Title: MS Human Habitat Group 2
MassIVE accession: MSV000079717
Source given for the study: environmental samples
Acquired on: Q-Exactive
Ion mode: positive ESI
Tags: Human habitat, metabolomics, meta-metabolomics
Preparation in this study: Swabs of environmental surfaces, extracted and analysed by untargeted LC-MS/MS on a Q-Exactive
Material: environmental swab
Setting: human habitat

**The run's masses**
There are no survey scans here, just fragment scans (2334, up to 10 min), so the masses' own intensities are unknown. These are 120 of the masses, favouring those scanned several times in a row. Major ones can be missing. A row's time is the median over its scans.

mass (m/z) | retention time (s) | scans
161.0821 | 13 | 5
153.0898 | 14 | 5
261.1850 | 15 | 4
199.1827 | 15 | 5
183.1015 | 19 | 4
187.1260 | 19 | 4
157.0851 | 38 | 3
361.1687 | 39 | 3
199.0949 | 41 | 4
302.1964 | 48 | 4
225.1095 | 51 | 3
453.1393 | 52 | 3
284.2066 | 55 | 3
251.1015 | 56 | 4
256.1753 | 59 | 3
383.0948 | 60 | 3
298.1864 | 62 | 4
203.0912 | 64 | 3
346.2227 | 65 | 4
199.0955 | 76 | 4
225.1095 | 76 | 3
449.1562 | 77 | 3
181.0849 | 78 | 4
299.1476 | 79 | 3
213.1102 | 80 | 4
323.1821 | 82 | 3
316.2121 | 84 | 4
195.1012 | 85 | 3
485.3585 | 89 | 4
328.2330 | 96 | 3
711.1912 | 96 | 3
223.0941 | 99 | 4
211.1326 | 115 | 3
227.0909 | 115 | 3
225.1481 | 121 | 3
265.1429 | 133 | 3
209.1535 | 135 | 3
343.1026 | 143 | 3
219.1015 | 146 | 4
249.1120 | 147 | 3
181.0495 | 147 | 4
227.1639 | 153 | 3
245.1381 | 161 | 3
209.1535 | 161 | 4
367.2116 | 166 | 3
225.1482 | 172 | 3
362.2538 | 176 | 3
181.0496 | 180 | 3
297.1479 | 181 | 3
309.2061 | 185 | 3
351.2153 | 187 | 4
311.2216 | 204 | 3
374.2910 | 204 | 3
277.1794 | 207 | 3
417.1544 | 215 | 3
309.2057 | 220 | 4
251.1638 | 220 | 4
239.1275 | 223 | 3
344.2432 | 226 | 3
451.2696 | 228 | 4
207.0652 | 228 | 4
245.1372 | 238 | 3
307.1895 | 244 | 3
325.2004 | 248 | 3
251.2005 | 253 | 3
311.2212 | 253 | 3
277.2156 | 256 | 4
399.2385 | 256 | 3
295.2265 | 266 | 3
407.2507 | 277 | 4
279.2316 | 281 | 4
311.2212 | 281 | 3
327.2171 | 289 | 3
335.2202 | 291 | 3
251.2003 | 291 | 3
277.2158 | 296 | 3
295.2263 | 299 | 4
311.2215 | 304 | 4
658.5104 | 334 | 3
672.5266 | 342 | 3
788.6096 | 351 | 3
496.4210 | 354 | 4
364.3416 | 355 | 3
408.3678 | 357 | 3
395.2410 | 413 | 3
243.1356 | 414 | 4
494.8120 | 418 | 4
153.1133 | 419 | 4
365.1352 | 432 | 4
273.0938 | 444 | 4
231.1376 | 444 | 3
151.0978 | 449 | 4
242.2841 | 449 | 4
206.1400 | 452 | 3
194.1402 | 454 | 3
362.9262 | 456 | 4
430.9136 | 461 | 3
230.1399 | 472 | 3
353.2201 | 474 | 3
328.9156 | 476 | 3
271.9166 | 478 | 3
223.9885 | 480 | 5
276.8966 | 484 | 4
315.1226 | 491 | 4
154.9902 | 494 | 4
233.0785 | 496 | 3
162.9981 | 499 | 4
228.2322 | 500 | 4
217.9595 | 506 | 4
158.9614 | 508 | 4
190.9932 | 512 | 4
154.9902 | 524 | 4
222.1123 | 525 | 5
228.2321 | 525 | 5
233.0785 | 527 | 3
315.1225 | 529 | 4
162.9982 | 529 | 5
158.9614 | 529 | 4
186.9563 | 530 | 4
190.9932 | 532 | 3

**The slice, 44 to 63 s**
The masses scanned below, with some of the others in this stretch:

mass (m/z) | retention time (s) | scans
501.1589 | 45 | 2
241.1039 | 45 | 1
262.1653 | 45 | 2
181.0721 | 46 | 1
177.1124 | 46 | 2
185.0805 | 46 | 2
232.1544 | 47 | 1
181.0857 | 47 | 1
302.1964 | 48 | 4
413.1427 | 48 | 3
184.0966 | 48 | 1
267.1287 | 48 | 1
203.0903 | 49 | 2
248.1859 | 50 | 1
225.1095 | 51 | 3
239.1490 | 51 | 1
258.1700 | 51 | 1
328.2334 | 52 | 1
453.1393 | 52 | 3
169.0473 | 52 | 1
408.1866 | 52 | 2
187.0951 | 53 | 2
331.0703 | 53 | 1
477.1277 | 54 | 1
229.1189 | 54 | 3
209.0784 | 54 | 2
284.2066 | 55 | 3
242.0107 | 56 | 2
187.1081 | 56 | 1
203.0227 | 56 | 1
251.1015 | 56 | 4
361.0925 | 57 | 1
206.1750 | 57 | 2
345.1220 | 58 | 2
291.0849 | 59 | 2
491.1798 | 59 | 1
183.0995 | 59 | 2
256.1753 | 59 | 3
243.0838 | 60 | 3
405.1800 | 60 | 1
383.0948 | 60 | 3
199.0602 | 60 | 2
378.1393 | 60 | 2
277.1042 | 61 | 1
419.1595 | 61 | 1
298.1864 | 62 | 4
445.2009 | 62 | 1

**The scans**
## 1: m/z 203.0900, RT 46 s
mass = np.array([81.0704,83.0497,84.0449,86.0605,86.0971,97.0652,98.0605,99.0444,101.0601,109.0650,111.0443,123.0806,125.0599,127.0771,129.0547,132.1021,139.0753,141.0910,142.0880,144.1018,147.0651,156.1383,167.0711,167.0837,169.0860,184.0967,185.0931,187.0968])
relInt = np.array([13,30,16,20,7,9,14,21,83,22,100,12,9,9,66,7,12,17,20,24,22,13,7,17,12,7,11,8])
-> Mass differences fit CH2O2 + H2O to 139.0753. Low-mass fragments fit 111.0443 C6H7O2+, 109.0650 C7H9O+, 101.0601 C5H9O2+, 99.0444 C5H7O2+, 83.0497 C5H7O+.

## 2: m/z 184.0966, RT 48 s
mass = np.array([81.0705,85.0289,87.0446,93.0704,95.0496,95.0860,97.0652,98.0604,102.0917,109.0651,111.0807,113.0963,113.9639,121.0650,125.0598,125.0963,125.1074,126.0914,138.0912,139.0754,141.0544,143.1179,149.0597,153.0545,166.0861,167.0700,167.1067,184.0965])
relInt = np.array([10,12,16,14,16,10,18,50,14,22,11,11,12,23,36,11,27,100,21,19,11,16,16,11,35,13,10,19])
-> The ion is C9H14NO3+.

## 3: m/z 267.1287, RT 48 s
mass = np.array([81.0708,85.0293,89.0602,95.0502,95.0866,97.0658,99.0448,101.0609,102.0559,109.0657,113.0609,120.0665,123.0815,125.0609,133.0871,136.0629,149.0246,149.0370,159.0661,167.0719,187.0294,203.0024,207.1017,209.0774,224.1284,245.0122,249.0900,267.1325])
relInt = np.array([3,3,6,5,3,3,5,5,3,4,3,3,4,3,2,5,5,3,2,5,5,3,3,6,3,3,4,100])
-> Low-mass fragments fit 109.0657 C7H9O+.

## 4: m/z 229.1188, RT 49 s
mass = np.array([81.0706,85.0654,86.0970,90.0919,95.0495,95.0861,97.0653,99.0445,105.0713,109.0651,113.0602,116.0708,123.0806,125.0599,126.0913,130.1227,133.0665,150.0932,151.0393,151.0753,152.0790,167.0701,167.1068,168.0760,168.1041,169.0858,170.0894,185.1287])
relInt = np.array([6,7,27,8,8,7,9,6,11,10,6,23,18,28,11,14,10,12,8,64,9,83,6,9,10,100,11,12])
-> Ion C10H17N2O4+, likely [M+H]+ of C10H16N2O4; structure open.

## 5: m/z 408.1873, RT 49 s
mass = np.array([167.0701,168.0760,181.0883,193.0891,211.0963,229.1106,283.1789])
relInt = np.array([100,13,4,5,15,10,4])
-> [M+NH4]+ of C17H26O10; a weak lead is COc1cc(CC(O)CO)cc(OC)c1OC1OC(CO)C(O)C(O)C1O or something close to it.

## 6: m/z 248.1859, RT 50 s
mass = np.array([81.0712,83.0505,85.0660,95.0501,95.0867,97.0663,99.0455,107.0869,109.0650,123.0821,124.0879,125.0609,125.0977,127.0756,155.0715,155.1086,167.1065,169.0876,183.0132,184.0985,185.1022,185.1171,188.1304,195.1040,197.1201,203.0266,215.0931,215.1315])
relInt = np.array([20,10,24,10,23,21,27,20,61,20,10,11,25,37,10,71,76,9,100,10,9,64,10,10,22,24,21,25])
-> Ion C12H26NO4+, likely [M+NH4]+ of C12H22O4; structure open.

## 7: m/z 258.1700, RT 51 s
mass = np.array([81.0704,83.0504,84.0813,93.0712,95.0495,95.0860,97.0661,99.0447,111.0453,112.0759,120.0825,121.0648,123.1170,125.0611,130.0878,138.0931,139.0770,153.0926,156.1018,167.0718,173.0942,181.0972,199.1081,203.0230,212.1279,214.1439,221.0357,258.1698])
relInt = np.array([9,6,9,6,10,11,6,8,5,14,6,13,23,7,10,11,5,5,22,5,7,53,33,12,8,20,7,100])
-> Best ion formula, uncertain: C13H24NO4+. This scan alone may not settle the call.

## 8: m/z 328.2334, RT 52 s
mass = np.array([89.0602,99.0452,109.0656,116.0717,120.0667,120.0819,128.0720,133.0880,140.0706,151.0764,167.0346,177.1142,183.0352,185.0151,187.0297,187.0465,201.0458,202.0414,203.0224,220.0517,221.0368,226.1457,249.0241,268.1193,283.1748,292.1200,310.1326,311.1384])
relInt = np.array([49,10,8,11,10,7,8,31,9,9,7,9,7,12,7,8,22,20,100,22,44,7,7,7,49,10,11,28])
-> Best ion formula, uncertain: C14H34NO7+. This scan alone may not settle the call. Some main peaks are unassigned, so the spectrum may be mixed.

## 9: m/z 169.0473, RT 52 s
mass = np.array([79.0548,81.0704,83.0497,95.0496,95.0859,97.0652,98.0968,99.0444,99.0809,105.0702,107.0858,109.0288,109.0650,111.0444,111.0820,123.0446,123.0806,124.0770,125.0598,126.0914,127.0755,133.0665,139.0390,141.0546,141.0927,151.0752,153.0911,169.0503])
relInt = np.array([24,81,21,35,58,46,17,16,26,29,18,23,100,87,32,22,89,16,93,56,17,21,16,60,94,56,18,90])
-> Low-mass fragments fit 99.0444 C5H7O2+, 97.0652 C6H9O+, 83.0497 C5H7O+.

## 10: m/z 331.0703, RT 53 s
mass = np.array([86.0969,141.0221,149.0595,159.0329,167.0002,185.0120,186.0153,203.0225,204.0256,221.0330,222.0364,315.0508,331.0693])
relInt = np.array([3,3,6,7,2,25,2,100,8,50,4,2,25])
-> Candidate ion formulas, none certain: C11H15N4O6S+, score 0.66. The first would be C11H14N4O6S as [M+H]+. Mass differences fit C6H10O4 to 185.0120.

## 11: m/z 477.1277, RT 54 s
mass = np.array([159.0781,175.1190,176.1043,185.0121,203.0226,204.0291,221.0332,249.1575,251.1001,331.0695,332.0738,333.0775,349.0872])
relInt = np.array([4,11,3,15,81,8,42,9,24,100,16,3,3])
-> Likely metal adduct ion.

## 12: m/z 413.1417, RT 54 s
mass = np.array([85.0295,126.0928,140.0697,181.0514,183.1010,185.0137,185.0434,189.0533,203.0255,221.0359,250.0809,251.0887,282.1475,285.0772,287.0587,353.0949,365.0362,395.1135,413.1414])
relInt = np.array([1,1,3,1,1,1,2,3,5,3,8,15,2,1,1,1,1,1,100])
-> Appears at about the same time as scan 5, and together they fit one molecule, C17H26O10, as [M+NH4]+ there and [M+Na]+ here. So this ion is probably C17H26NaO10+.
Ranked candidates for C17H26O10 [M+Na]+: COc1cc(CC(O)CO)cc(OC)c1OC1OC(CO)C(O)C(O)C1O (50%); other (50%)

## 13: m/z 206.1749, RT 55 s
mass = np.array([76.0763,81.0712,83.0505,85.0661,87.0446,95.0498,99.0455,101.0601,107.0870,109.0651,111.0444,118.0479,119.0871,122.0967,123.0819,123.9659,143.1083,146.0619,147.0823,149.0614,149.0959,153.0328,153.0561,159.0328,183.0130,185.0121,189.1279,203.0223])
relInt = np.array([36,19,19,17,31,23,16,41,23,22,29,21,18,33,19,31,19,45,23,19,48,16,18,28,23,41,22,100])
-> Best ion formula, uncertain: C10H24NO3+. Some main peaks are unassigned, so the spectrum may be mixed.

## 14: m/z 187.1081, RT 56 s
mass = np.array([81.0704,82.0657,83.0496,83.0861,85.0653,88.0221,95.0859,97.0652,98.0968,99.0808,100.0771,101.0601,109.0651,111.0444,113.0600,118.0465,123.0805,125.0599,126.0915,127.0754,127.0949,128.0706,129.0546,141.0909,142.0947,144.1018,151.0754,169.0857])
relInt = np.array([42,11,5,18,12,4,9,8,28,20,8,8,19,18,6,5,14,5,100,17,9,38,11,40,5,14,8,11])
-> Ion C8H15N2O3+, likely [M+H]+ of C8H14N2O3; structure open.

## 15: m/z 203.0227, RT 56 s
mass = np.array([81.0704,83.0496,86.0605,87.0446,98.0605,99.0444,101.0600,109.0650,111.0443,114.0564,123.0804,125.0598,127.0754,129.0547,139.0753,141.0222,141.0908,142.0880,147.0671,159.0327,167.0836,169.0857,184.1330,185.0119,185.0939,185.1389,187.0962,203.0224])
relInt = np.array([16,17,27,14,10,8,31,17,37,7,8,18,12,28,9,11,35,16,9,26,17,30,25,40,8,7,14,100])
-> Mass differences fit H2O to 185.0119, CO2 to 159.0327. Low-mass fragments fit 111.0443 C6H7O2+, 98.0605 C5H8NO+, 87.0446 C4H7O2+, 86.0605 C4H8NO+, 83.0496 C5H7O+.

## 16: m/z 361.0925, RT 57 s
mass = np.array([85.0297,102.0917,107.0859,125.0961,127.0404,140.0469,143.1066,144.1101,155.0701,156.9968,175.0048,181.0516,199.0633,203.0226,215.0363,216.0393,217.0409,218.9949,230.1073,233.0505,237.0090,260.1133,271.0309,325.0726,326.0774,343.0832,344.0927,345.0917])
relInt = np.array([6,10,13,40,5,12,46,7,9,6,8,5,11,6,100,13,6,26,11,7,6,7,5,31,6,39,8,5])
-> Mass differences fit H2O to 343.0832, 2 H2O to 325.0726, C6H10O4 to 215.0363. Low-mass fragments fit 107.0859 C8H11+, 102.0917 C5H12NO+.

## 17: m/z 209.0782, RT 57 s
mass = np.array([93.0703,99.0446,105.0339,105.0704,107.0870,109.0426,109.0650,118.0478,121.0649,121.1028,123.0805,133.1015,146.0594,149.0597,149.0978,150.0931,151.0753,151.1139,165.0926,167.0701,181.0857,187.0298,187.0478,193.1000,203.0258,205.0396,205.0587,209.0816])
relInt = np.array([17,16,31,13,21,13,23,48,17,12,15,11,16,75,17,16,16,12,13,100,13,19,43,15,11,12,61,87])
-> Best ion formula, uncertain: C11H13O4+.

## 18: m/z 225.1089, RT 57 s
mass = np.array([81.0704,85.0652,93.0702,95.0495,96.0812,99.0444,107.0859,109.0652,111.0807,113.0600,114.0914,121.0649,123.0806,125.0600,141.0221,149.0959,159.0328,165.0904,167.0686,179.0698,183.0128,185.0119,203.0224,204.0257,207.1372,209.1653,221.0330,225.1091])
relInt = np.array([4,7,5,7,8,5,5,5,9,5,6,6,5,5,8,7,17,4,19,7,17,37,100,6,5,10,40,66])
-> Ion C10H18NaO4+, likely [M+Na]+ of C10H18O4; structure open. Some main peaks are unassigned, so the spectrum may be mixed.

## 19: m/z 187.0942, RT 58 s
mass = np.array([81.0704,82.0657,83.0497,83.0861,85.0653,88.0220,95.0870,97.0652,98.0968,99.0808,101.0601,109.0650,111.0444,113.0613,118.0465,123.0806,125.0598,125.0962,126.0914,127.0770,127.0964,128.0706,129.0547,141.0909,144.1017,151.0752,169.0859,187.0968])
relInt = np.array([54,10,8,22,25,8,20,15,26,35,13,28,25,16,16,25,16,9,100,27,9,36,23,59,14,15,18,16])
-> Ion C9H15O4+, likely [M+H]+ of C9H14O4; structure open.

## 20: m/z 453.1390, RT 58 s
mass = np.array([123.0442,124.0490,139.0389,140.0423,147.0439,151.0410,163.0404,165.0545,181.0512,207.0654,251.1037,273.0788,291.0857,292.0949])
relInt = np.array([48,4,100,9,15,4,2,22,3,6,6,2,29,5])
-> [M+H]+ of C21H24O11; a weak lead is Catechin 7-O-glucopyranoside, OCC1OC(Oc2cc(O)c3c(c2)OC(c2ccc(O)c(O)c2)C(O)C3)C(O)C(O)C1O or something close to it. Class: Flavonoids.

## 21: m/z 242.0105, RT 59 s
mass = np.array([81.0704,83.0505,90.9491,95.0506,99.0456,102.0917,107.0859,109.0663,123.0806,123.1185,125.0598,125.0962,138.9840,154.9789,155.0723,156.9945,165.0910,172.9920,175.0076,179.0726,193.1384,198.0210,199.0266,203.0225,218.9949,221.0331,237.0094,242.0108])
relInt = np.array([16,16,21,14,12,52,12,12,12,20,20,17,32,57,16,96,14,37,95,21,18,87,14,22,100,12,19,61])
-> Reads as iron adduct ion (FeC8H12NO4+).

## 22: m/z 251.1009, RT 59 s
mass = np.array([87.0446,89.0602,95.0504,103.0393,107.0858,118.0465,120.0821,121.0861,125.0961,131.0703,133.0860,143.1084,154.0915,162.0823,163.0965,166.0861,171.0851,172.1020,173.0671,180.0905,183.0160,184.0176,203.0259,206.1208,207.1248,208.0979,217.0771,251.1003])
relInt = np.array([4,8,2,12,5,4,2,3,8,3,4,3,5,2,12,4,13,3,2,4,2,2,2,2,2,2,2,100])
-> Appears at about the same time as scan 4, and the two masses fit one molecule, C10H16N2O4, as [M+H]+ there and [M+Na]+ here. So this ion is probably C10H16N2NaO4+.
Ranked candidates for C10H16N2O4 [M+Na]+: 3-(3,6-dioxo-5-propan-2-ylpiperazin-2-yl)propanoic acid, CC(C)C1NC(=O)C(CCC(=O)O)NC1=O (20%); other (80%)

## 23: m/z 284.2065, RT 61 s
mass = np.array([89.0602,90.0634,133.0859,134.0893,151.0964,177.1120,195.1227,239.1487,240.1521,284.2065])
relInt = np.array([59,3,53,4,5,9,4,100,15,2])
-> [M+NH4]+ of C12H26O6; best candidate, uncertain: 3,6,9,12,15-Pentaoxaheptadecan-1-ol, CCOCCOCCOCCOCCOCCO. Class: Organooxygen compounds.
Ranked candidates for C12H26O6 [M+NH4]+: 3,6,9,12,15-Pentaoxaheptadecan-1-ol, CCOCCOCCOCCOCCOCCO (55%); other (45%)

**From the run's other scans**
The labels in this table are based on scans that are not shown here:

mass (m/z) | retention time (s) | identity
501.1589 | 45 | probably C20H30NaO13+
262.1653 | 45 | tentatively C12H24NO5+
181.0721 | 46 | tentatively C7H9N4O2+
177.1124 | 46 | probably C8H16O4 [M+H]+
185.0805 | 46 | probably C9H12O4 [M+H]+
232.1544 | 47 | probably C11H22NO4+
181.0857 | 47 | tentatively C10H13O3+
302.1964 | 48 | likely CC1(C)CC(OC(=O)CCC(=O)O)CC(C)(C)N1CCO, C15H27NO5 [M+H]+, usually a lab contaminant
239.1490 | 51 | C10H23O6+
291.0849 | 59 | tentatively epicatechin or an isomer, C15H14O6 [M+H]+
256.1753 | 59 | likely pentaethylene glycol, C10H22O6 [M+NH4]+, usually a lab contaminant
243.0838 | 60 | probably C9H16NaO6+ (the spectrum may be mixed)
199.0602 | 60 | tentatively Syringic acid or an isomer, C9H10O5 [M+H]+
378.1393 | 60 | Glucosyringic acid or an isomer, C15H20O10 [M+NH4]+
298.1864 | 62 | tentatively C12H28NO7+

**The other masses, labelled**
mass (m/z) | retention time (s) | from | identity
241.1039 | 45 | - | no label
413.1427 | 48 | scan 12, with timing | probably [M+Na]+ of the molecule that gives 408.1866 (tentatively COc1cc(CC(O)CO)cc(OC)c1OC1OC(CO)C(O)C(O)C1O or an isomer)
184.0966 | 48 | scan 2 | C9H14NO3+
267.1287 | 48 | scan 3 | no label
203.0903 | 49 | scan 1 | no label
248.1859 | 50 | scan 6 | probably C12H22O4 [M+NH4]+
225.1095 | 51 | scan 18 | probably C10H18O4 [M+Na]+ (the spectrum may be mixed)
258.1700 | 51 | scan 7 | tentatively C13H24NO4+
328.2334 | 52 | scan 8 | tentatively C14H34NO7+ (the spectrum may be mixed)
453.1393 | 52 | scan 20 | tentatively Catechin 7-O-glucopyranoside or an isomer, C21H24O11 [M+H]+
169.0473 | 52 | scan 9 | no label
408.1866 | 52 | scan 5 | tentatively COc1cc(CC(O)CO)cc(OC)c1OC1OC(CO)C(O)C(O)C1O or an isomer, C17H26O10 [M+NH4]+
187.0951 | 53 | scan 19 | probably C9H14O4 [M+H]+
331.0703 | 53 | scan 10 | no label
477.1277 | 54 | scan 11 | probably a metal adduct ion
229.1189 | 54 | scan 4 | probably C10H16N2O4 [M+H]+
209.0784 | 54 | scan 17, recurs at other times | tentatively C11H13O4+ (perhaps background, or a peak's tail)
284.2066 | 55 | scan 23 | tentatively 3,6,9,12,15-Pentaoxaheptadecan-1-ol, C12H26O6 [M+NH4]+, usually a lab contaminant
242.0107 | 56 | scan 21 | probably an iron adduct ion
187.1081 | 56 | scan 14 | probably C8H14N2O3 [M+H]+
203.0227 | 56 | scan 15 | no label
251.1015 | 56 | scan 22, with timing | probably [M+Na]+ of the molecule that gives 229.1189 (C10H16N2O4)
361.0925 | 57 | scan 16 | no label
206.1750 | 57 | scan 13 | tentatively C10H24NO3+ (the spectrum may be mixed)
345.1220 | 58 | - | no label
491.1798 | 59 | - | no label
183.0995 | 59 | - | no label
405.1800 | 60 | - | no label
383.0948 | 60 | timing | probably [M+Na]+ of the molecule that gives 378.1393 (Glucosyringic acid or an isomer)
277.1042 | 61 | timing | probably [M+K]+ of the molecule that gives 256.1753 (likely pentaethylene glycol), usually a lab contaminant
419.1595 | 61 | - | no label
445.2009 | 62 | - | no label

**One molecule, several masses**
- At 52 s, 2 masses probably come from one molecule, tentatively COc1cc(CC(O)CO)cc(OC)c1OC1OC(CO)C(O)C(O)C1O or an isomer (C17H26O10): 408.1866 [M+NH4]+ and 413.1427 [M+Na]+.
- At 54 s, 2 masses probably come from one molecule, C10H16N2O4: 229.1189 [M+H]+ and 251.1015 [M+Na]+.
- At 59 s, 2 masses probably come from one molecule, likely pentaethylene glycol (C10H22O6), usually a lab contaminant: 256.1753 [M+NH4]+ and 277.1042 [M+K]+.
- At 60 s, 2 masses probably come from one molecule, Glucosyringic acid or an isomer (C15H20O10): 378.1393 [M+NH4]+ and 383.0948 [M+Na]+.